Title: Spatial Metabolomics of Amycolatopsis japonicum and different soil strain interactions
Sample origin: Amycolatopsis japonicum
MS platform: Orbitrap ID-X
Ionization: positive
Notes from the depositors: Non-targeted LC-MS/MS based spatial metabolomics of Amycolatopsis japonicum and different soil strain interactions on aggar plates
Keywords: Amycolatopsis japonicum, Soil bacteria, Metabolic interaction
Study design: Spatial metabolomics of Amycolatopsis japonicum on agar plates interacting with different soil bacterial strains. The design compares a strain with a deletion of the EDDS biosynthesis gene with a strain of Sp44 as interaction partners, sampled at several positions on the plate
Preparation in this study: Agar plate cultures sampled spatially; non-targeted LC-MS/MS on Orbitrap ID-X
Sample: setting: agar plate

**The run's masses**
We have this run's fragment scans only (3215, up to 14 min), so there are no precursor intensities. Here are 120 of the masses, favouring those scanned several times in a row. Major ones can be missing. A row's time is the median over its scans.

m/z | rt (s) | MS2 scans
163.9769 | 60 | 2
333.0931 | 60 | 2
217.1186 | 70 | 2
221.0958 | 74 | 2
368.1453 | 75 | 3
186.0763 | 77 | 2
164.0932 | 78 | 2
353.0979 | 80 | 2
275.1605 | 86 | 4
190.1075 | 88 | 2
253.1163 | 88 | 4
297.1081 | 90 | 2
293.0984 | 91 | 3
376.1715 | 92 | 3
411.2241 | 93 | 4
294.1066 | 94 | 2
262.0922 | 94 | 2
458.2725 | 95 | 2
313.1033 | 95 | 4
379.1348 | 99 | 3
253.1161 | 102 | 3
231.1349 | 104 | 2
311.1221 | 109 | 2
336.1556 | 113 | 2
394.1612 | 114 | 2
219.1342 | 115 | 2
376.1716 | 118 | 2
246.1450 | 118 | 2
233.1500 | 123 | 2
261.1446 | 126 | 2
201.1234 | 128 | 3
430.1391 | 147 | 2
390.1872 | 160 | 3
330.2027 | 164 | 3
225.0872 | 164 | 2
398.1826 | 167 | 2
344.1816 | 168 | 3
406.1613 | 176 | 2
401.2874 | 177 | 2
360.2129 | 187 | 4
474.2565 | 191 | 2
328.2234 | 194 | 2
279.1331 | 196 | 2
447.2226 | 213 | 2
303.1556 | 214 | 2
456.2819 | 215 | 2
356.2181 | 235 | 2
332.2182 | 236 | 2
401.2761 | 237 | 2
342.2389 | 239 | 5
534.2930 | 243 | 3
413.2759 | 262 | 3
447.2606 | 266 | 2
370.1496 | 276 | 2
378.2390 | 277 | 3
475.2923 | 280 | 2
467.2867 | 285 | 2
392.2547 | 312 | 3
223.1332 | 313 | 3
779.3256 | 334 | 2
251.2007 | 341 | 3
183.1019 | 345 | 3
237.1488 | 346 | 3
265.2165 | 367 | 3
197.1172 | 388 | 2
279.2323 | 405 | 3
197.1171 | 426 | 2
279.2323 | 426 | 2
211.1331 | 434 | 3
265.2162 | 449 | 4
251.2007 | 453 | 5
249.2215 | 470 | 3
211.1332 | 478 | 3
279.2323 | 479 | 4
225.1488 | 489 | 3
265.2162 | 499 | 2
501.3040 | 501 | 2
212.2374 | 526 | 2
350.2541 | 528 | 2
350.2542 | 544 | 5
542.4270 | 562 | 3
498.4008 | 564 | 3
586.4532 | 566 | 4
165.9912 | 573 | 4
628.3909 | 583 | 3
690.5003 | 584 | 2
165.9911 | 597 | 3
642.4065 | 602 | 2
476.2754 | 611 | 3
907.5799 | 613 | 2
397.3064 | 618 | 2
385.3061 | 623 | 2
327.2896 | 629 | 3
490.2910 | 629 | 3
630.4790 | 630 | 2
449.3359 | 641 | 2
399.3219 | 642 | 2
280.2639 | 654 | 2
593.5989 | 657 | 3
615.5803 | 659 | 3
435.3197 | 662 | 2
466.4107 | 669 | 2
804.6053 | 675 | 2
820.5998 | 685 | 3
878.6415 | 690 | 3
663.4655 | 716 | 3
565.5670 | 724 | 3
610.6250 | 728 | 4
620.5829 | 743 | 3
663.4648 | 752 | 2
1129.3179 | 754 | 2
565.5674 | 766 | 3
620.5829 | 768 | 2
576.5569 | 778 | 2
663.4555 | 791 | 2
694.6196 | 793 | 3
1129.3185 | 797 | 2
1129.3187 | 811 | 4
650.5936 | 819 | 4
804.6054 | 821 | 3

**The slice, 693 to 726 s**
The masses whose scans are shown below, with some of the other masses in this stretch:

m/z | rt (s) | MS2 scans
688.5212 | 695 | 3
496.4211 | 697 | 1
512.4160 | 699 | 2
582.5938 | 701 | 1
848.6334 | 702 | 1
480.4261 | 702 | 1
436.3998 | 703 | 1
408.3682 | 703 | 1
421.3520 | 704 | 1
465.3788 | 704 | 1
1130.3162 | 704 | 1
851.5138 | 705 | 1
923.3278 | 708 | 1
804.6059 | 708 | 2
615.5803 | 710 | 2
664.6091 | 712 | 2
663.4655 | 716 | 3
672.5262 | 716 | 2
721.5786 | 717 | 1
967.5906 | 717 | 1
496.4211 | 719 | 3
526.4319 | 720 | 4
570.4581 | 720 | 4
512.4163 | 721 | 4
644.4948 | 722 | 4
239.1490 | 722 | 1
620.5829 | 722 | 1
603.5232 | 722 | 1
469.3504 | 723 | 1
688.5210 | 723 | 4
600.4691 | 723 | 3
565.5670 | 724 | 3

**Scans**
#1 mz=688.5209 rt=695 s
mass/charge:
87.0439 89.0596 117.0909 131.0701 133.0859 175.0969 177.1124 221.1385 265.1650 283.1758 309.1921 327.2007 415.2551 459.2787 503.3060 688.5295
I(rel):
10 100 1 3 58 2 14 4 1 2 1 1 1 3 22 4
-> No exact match. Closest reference: Polidocanol, CCCCCCCCCCCCOCCOCCOCCOCCOCCOCCOCCOCCOCCO ([M+NH4]+ 600.4681), shifted by +88.0524 (+C4H8O2). Ion C34H74NO12+, neutral C34H70O12. Treat the relationship as a lead only.
Assigned peaks: 503.3060 C22H47O12+ | 415.2551 C18H39O10+ | 327.2007 C14H31O8+ | 283.1758 C12H27O7+ | 265.1650 C12H25O6+ | 221.1385 C10H21O5+ | 177.1124 C8H17O4+ | 175.0969 C8H15O4+ | 133.0859 C6H13O3+ | 131.0701 C6H11O3+ | 117.0909 C6H13O2+ | 89.0596 C4H9O2+ | 87.0439 C4H7O2+

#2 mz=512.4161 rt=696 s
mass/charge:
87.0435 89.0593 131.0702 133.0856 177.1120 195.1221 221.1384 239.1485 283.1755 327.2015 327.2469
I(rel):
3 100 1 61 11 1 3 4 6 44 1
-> Ion C26H58NO8+, likely [M+NH4]+ of C26H54O8; structure open. Confidence 0.96. Likely class: Organooxygen compounds.
Assigned peaks: 327.2015 C14H31O8+ | 283.1755 C12H27O7+ | 239.1485 C10H23O6+ | 177.1120 C8H17O4+ | 133.0856 C6H13O3+ | 89.0593 C4H9O2+

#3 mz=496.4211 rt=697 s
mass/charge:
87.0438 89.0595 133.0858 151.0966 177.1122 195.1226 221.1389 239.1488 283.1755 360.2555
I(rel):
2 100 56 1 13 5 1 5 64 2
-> Ion C26H58NO7+, likely [M+NH4]+ of C26H54O7; structure open. Confidence 0.92.
Assigned peaks: 283.1755 C12H27O7+ | 239.1488 C10H23O6+ | 195.1226 C8H19O5+

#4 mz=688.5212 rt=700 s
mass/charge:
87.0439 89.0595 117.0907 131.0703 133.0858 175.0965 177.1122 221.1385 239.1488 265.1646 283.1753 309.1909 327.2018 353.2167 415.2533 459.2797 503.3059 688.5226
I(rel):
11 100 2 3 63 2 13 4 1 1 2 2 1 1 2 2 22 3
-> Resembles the [M+NH4]+ spectrum of Polidocanol (CCCCCCCCCCCCOCCOCCOCCOCCOCCOCCOCCOCCOCCO, m/z 600.4681); the precursor differs by +C4H8O2. Ion C34H74NO12+, neutral C34H70O12. Treat the relationship as a lead only.
Assigned peaks: 688.5226 C34H74NO12+ (precursor) | 503.3059 C22H47O12+ | 459.2797 C20H43O11+ | 415.2533 C18H39O10+ | 353.2167 C16H33O8+ | 327.2018 C14H31O8+ | 309.1909 C14H29O7+ | 283.1753 C12H27O7+ | 265.1646 C12H25O6+ | 239.1488 C10H23O6+ | 221.1385 C10H21O5+ | 177.1122 C8H17O4+ | 175.0965 C8H15O4+ | 133.0858 C6H13O3+ | 131.0703 C6H11O3+ | 117.0907 C6H13O2+ | 89.0595 C4H9O2+ | 87.0439 C4H7O2+

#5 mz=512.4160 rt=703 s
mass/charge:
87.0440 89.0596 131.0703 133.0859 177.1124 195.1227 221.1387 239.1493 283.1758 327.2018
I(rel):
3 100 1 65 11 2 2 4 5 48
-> Ion C26H58NO8+, likely [M+NH4]+ of C26H54O8; structure open. Confidence 0.96. Likely class: Organooxygen compounds.
Assigned peaks: 327.2018 C14H31O8+ | 283.1758 C12H27O7+ | 239.1493 C10H23O6+ | 177.1124 C8H17O4+ | 133.0859 C6H13O3+ | 89.0596 C4H9O2+

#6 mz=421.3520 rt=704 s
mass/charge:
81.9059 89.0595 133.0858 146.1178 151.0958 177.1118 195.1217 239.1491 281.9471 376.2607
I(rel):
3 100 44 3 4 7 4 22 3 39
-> Ion C23H49O6+, likely [M+H]+ of C23H48O6; structure open. Confidence 0.97. Likely class: Organooxygen compounds.
Assigned peaks: 239.1491 C10H23O6+ | 151.0958 C6H15O4+
Chance of each structure for C23H48O6 [M+H]+: 2-[2-[2-[2-(2-tridecoxyethoxy)ethoxy]ethoxy]ethoxy]ethanol, CCCCCCCCCCCCCOCCOCCOCCOCCOCCO, p=0.16 | CCCCCCCCCCCC(C)OCCOCCOCCOCCOCCO (in silico), p=0.08 | other, p=0.76

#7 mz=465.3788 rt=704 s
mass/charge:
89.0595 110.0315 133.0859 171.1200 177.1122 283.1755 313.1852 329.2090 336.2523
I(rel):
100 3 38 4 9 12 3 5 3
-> Ion C25H53O7+, likely [M+H]+ of C25H52O7; structure open. Confidence 0.98.
Assigned peaks: 283.1755 C12H27O7+
Chance of each structure for C25H52O7 [M+H]+: CCCCCCCCCCCCCOCCOCCOCCOCCOCCOCCO, p=0.18 | CCCCCCCCCCCC(C)OCCOCCOCCOCCOCCOCCO (in silico), p=0.09 | other, p=0.73

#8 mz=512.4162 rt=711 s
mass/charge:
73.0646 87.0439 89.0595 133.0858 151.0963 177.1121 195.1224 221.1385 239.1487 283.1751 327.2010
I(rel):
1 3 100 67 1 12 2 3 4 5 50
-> Ion C26H58NO8+, likely [M+NH4]+ of C26H54O8; structure open. Confidence 0.96.
Assigned peaks: 327.2010 C14H31O8+ | 283.1751 C12H27O7+ | 239.1487 C10H23O6+ | 177.1121 C8H17O4+ | 133.0858 C6H13O3+ | 89.0595 C4H9O2+

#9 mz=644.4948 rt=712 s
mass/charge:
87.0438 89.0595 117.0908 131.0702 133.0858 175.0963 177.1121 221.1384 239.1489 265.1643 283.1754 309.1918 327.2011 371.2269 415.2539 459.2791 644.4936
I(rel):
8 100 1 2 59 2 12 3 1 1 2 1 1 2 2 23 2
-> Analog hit: Polidocanol | CCCCCCCCCCCCOCCOCCOCCOCCOCCOCCOCCOCCOCCO | [M+NH4]+ | delta +44.0262 | +C2H4O. Ion C32H70NO11+, neutral C32H66O11. The link is tentative.
Assigned peaks: 644.4936 C32H70NO11+ (precursor) | 459.2791 C20H43O11+ | 415.2539 C18H39O10+ | 371.2269 C16H35O9+ | 327.2011 C14H31O8+ | 309.1918 C14H29O7+ | 283.1754 C12H27O7+ | 265.1643 C12H25O6+ | 239.1489 C10H23O6+ | 221.1384 C10H21O5+ | 177.1121 C8H17O4+ | 175.0963 C8H15O4+ | 133.0858 C6H13O3+ | 131.0702 C6H11O3+ | 117.0908 C6H13O2+ | 89.0595 C4H9O2+ | 87.0438 C4H7O2+

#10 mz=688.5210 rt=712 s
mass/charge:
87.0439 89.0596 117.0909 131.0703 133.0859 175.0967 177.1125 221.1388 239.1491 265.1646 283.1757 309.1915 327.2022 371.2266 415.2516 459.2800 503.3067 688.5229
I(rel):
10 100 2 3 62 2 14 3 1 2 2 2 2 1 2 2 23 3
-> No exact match. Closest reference: Polidocanol, CCCCCCCCCCCCOCCOCCOCCOCCOCCOCCOCCOCCOCCO ([M+NH4]+ 600.4681), shifted by +88.0524 (+C4H8O2). So [M+NH4]+ of C34H70O12. The link is tentative.
Assigned peaks: 688.5229 C34H74NO12+ (precursor) | 503.3067 C22H47O12+ | 459.2800 C20H43O11+ | 371.2266 C16H35O9+ | 327.2022 C14H31O8+ | 309.1915 C14H29O7+ | 283.1757 C12H27O7+ | 265.1646 C12H25O6+ | 239.1491 C10H23O6+ | 221.1388 C10H21O5+ | 177.1125 C8H17O4+ | 175.0967 C8H15O4+ | 133.0859 C6H13O3+ | 131.0703 C6H11O3+ | 117.0909 C6H13O2+ | 89.0596 C4H9O2+ | 87.0439 C4H7O2+

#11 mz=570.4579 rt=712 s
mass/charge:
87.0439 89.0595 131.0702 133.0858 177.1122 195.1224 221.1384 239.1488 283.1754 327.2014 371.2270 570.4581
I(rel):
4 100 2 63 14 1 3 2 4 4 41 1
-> Ion C29H64NO9+, likely [M+NH4]+ of C29H60O9; structure open. Confidence 0.96. Likely class: Organooxygen compounds.
Assigned peaks: 570.4581 C29H64NO9+ (precursor) | 371.2270 C16H35O9+ | 327.2014 C14H31O8+ | 283.1754 C12H27O7+ | 177.1122 C8H17O4+ | 133.0858 C6H13O3+ | 89.0595 C4H9O2+ | 87.0439 C4H7O2+
Chance of each structure for C29H60O9 [M+NH4]+: CCCCCCCCCCCC(C)OCCOCCOCCOCCOCCOCCOCCOCCO, p=0.26 | CCCCCCCCCCCCCOCCOCCOCCOCCOCCOCCOCCOCCO, p=0.14 | CCCCCCCCCCC(CC)OCCOCCOCCOCCOCCOCCOCCOCCO (in silico), p=0.04 | CCCCCCC(CCCCCC)OCCOCCOCCOCCOCCOCCOCCOCCO (in silico), p=0.03 | other, p=0.53

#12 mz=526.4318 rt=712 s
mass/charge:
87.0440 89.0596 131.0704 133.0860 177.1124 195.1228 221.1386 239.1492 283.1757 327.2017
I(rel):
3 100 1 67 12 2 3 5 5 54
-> Ion C27H60NO8+, likely [M+NH4]+ of C27H56O8; structure open. Confidence 0.99.
Assigned peaks: 327.2017 C14H31O8+ | 283.1757 C12H27O7+ | 239.1492 C10H23O6+
Chance of each structure for C27H56O8 [M+NH4]+: CCCCCCCCCCCCCOCCOCCOCCOCCOCCOCCOCCO, p=0.19 | CCCCCCCCCCCC(C)OCCOCCOCCOCCOCCOCCOCCO (in silico), p=0.10 | other, p=0.71

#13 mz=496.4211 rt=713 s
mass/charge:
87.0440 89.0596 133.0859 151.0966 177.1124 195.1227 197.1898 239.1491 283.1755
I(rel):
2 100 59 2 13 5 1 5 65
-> Ion C26H58NO7+, likely [M+NH4]+ of C26H54O7; structure open. Confidence 0.92. Likely class: Organooxygen compounds.
Assigned peaks: 283.1755 C12H27O7+ | 239.1491 C10H23O6+ | 195.1227 C8H19O5+

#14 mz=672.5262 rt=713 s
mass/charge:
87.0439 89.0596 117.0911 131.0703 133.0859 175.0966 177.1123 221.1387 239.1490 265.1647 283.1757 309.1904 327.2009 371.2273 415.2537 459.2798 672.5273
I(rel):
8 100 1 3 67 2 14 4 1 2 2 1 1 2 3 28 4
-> Ion C34H74NO11+, likely [M+NH4]+ of C34H70O11; structure open. Confidence 0.93.
Assigned peaks: 672.5273 C34H74NO11+ (precursor) | 459.2798 C20H43O11+ | 177.1123 C8H17O4+ | 133.0859 C6H13O3+ | 89.0596 C4H9O2+ | 87.0439 C4H7O2+
Chance of each structure for C34H70O11 [M+NH4]+: CCCCCCCCCCCCCCOCCOCCOCCOCCOCCOCCOCCOCCOCCOCCO, p=0.28 | CCCCCCCCCCCCC(C)OCCOCCOCCOCCOCCOCCOCCOCCOCCOCCO (in silico), p=0.05 | other, p=0.67

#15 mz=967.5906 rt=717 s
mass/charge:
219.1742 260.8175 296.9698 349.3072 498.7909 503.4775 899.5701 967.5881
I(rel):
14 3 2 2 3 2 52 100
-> Tentative composition C57H84NaO11+. This ion alone may not settle the call.

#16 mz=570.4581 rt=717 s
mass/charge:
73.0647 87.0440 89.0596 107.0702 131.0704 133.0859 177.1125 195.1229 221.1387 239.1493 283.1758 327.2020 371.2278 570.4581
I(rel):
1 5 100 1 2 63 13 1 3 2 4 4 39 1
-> Ion C29H64NO9+, likely [M+NH4]+ of C29H60O9; structure open. Confidence 0.96. Likely class: Organooxygen compounds.
Assigned peaks: 570.4581 C29H64NO9+ (precursor) | 371.2278 C16H35O9+ | 327.2020 C14H31O8+ | 283.1758 C12H27O7+ | 177.1125 C8H17O4+ | 133.0859 C6H13O3+ | 89.0596 C4H9O2+ | 87.0440 C4H7O2+
Chance of each structure for C29H60O9 [M+NH4]+: CCCCCCCCCCCC(C)OCCOCCOCCOCCOCCOCCOCCOCCO, p=0.26 | CCCCCCCCCCCCCOCCOCCOCCOCCOCCOCCOCCOCCO, p=0.14 | CCCCCCCCCCC(CC)OCCOCCOCCOCCOCCOCCOCCOCCO (in silico), p=0.04 | CCCCCCC(CCCCCC)OCCOCCOCCOCCOCCOCCOCCOCCO (in silico), p=0.03 | other, p=0.53

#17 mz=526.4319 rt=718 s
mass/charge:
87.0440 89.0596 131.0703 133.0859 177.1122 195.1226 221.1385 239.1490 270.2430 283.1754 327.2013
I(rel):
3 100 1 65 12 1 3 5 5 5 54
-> Ion C27H60NO8+, likely [M+NH4]+ of C27H56O8; structure open. Confidence 0.99.
Assigned peaks: 327.2013 C14H31O8+ | 283.1754 C12H27O7+ | 270.2430 C16H32NO2+ | 239.1490 C10H23O6+
Chance of each structure for C27H56O8 [M+NH4]+: CCCCCCCCCCCCCOCCOCCOCCOCCOCCOCCOCCO, p=0.19 | CCCCCCCCCCCC(C)OCCOCCOCCOCCOCCOCCOCCO (in silico), p=0.10 | other, p=0.71

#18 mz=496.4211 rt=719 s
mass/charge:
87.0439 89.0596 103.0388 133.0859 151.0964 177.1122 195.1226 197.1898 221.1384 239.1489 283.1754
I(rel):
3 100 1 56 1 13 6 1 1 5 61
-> Ion C26H58NO7+, likely [M+NH4]+ of C26H54O7; structure open. Confidence 0.92.
Assigned peaks: 283.1754 C12H27O7+ | 239.1489 C10H23O6+ | 195.1226 C8H19O5+

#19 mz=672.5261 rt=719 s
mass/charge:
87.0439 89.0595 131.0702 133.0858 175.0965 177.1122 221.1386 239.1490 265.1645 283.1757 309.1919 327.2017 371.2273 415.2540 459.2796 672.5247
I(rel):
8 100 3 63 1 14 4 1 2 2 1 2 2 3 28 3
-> Ion C34H74NO11+, likely [M+NH4]+ of C34H70O11; structure open. Confidence 0.93. Likely class: Organooxygen compounds.
Assigned peaks: 672.5247 C34H74NO11+ (precursor) | 459.2796 C20H43O11+ | 177.1122 C8H17O4+ | 133.0858 C6H13O3+ | 89.0595 C4H9O2+ | 87.0439 C4H7O2+
Chance of each structure for C34H70O11 [M+NH4]+: CCCCCCCCCCCCCCOCCOCCOCCOCCOCCOCCOCCOCCOCCOCCO, p=0.28 | CCCCCCCCCCCCC(C)OCCOCCOCCOCCOCCOCCOCCOCCOCCOCCO (in silico), p=0.05 | other, p=0.67

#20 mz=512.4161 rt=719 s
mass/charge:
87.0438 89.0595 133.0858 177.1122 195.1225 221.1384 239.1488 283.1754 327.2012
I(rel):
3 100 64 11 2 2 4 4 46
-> Ion C26H58NO8+, likely [M+NH4]+ of C26H54O8; structure open. Confidence 0.96.
Assigned peaks: 327.2012 C14H31O8+ | 283.1754 C12H27O7+ | 239.1488 C10H23O6+ | 177.1122 C8H17O4+ | 133.0858 C6H13O3+ | 89.0595 C4H9O2+

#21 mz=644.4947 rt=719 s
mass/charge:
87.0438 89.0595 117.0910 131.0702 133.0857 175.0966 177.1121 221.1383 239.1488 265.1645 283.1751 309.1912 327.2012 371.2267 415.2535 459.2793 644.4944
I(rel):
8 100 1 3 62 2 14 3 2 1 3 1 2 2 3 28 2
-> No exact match. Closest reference: Polidocanol, CCCCCCCCCCCCOCCOCCOCCOCCOCCOCCOCCOCCOCCO ([M+NH4]+ 600.4681), shifted by +44.0262 (+C2H4O). Ion C32H70NO11+, neutral C32H66O11. The formula is firmer than the structure.
Assigned peaks: 644.4944 C32H70NO11+ (precursor) | 459.2793 C20H43O11+ | 415.2535 C18H39O10+ | 371.2267 C16H35O9+ | 327.2012 C14H31O8+ | 309.1912 C14H29O7+ | 283.1751 C12H27O7+ | 265.1645 C12H25O6+ | 239.1488 C10H23O6+ | 221.1383 C10H21O5+ | 177.1121 C8H17O4+ | 175.0966 C8H15O4+ | 133.0857 C6H13O3+ | 131.0702 C6H11O3+ | 117.0910 C6H13O2+ | 89.0595 C4H9O2+ | 87.0438 C4H7O2+

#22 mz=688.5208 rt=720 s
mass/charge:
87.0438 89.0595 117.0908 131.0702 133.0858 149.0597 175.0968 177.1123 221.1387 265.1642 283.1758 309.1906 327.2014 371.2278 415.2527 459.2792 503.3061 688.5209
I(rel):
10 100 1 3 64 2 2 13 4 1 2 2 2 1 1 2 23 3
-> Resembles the [M+NH4]+ spectrum of Polidocanol (CCCCCCCCCCCCOCCOCCOCCOCCOCCOCCOCCOCCOCCO, m/z 600.4681); the precursor differs by +C4H8O2. So [M+NH4]+ of C34H70O12. The link is tentative.
Assigned peaks: 688.5209 C34H74NO12+ (precursor) | 503.3061 C22H47O12+ | 459.2792 C20H43O11+ | 415.2527 C18H39O10+ | 371.2278 C16H35O9+ | 327.2014 C14H31O8+ | 309.1906 C14H29O7+ | 283.1758 C12H27O7+ | 265.1642 C12H25O6+ | 221.1387 C10H21O5+ | 177.1123 C8H17O4+ | 175.0968 C8H15O4+ | 133.0858 C6H13O3+ | 131.0702 C6H11O3+ | 117.0908 C6H13O2+ | 89.0595 C4H9O2+ | 87.0438 C4H7O2+

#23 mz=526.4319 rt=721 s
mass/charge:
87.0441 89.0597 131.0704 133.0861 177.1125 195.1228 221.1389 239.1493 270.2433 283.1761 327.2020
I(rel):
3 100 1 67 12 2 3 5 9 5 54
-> Ion C27H60NO8+, likely [M+NH4]+ of C27H56O8; structure open. Confidence 0.99. Likely class: Organooxygen compounds.
Assigned peaks: 327.2020 C14H31O8+ | 283.1761 C12H27O7+ | 270.2433 C16H32NO2+ | 239.1493 C10H23O6+
Chance of each structure for C27H56O8 [M+NH4]+: CCCCCCCCCCCCCOCCOCCOCCOCCOCCOCCOCCO, p=0.19 | CCCCCCCCCCCC(C)OCCOCCOCCOCCOCCOCCOCCO (in silico), p=0.10 | other, p=0.71

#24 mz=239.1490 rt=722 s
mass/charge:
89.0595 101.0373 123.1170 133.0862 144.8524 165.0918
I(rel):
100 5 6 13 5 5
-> Composition C10H23O6+; not identified further. May be an in-source fragment. Confidence 0.96.
Assigned peaks: 133.0862 C6H13O3+ | 123.1170 C9H15+ | 89.0595 C4H9O2+

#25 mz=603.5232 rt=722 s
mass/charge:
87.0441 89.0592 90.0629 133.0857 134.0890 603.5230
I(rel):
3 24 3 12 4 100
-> [M+K]+ of C36H72N2O2; a weak lead is N-[2-(hexadecanoylamino)ethyl]octadecanamide, CCCCCCCCCCCCCCCCCC(=O)NCCNC(=O)CCCCCCCCCCCCCCC or something close to it. This ion alone may not settle the call. Confidence 0.66.
Assigned peaks: 603.5230 C36H72KN2O2+ (precursor) | 87.0441 C4H7O2+

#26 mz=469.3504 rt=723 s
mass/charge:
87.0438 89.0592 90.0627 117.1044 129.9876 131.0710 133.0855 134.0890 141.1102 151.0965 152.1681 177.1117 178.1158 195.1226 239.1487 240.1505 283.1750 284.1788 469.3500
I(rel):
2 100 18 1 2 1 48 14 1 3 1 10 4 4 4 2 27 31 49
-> Tentative composition C25H50NaO6+. Confidence 0.53.
Assigned peaks: 469.3500 C25H50NaO6+ (precursor) | 239.1487 C10H23O6+ | 195.1226 C8H19O5+

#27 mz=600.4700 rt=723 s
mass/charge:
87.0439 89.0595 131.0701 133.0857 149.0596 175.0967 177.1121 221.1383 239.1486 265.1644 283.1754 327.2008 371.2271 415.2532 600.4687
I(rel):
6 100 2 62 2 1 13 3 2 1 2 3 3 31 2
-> Likely Polidocanol, CCCCCCCCCCCCOCCOCCOCCOCCOCCOCCOCCOCCOCCO or a close isomer (C30H62O10, [M+NH4]+). Confidence 0.86. Likely class: Organooxygen compounds.
Assigned peaks: 600.4687 C30H66NO10+ (precursor) | 415.2532 C18H39O10+ | 177.1121 C8H17O4+ | 133.0857 C6H13O3+ | 89.0595 C4H9O2+ | 87.0439 C4H7O2+

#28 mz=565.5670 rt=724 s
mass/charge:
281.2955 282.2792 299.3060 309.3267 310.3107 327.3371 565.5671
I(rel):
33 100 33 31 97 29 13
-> Elutes with scan 25, and the two masses fit one molecule, C36H72N2O2, as [M+K]+ there and [M+H]+ here. [M+H]+ of C36H72N2O2; a weak lead is N-[2-(hexadecanoylamino)ethyl]octadecanamide, CCCCCCCCCCCCCCCCCC(=O)NCCNC(=O)CCCCCCCCCCCCCCC or something close to it. Confidence 0.65.
Assigned peaks: 565.5671 C36H73N2O2+ (precursor) | 327.3371 C20H43N2O+ | 310.3107 C20H40NO+ | 309.3267 C20H41N2+ | 299.3060 C18H39N2O+ | 282.2792 C18H36NO+ | 281.2955 C18H37N2+

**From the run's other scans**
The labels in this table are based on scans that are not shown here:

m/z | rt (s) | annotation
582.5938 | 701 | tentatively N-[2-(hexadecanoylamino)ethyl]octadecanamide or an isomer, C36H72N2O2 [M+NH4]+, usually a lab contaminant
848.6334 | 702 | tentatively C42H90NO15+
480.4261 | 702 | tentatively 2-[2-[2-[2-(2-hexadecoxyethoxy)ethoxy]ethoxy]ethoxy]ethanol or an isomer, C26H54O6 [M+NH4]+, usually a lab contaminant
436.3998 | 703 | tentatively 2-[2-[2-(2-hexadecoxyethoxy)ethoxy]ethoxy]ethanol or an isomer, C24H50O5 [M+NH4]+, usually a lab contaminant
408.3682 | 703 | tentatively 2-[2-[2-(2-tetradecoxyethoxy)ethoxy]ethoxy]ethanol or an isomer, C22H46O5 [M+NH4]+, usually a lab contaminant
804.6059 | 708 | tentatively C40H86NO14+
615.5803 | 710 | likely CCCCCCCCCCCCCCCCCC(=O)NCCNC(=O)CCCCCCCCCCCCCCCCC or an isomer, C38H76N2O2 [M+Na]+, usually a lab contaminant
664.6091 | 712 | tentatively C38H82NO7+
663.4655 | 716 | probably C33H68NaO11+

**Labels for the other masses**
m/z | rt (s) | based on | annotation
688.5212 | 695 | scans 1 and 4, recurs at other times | probably C34H70O12 [M+NH4]+ (perhaps background, or a peak's tail)
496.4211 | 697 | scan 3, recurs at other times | probably C26H54O7 [M+NH4]+ (perhaps background, or a peak's tail)
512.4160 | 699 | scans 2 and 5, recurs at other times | probably C26H54O8 [M+NH4]+ (perhaps background, or a peak's tail)
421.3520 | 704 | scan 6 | probably C23H48O6 [M+H]+
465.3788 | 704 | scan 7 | probably C25H52O7 [M+H]+
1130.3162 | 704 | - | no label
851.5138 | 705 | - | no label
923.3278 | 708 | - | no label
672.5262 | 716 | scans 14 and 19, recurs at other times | probably C34H70O11 [M+NH4]+ (perhaps background, or a peak's tail)
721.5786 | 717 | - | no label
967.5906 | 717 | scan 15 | tentatively C57H84NaO11+
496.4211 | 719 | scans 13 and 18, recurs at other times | probably C26H54O7 [M+NH4]+ (perhaps background, or a peak's tail)
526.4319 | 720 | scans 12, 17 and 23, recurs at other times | probably C27H56O8 [M+NH4]+ (perhaps background, or a peak's tail)
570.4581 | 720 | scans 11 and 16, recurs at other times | probably C29H60O9 [M+NH4]+ (perhaps background, or a peak's tail)
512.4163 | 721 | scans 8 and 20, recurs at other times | probably C26H54O8 [M+NH4]+ (perhaps background, or a peak's tail)
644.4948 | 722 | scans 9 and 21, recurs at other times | probably C32H66O11 [M+NH4]+ (perhaps background, or a peak's tail)
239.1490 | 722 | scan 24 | C10H23O6+
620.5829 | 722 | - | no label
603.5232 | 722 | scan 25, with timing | probably [M+K]+ of the molecule that gives 565.5670 (tentatively N-[2-(hexadecanoylamino)ethyl]octadecanamide or an isomer), usually a lab contaminant
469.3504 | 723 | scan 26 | tentatively C25H50NaO6+
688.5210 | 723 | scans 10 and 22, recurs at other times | probably C34H70O12 [M+NH4]+ (perhaps background, or a peak's tail)
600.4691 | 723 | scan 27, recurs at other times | likely Polidocanol or an isomer, C30H62O10 [M+NH4]+, usually a lab contaminant (perhaps background, or a peak's tail)
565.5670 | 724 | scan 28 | tentatively N-[2-(hexadecanoylamino)ethyl]octadecanamide or an isomer, C36H72N2O2 [M+H]+, usually a lab contaminant

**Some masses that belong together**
- At 724 s, 2 masses probably come from one molecule, tentatively N-[2-(hexadecanoylamino)ethyl]octadecanamide or an isomer (C36H72N2O2), usually a lab contaminant: 565.5670 [M+H]+ and 603.5232 [M+K]+.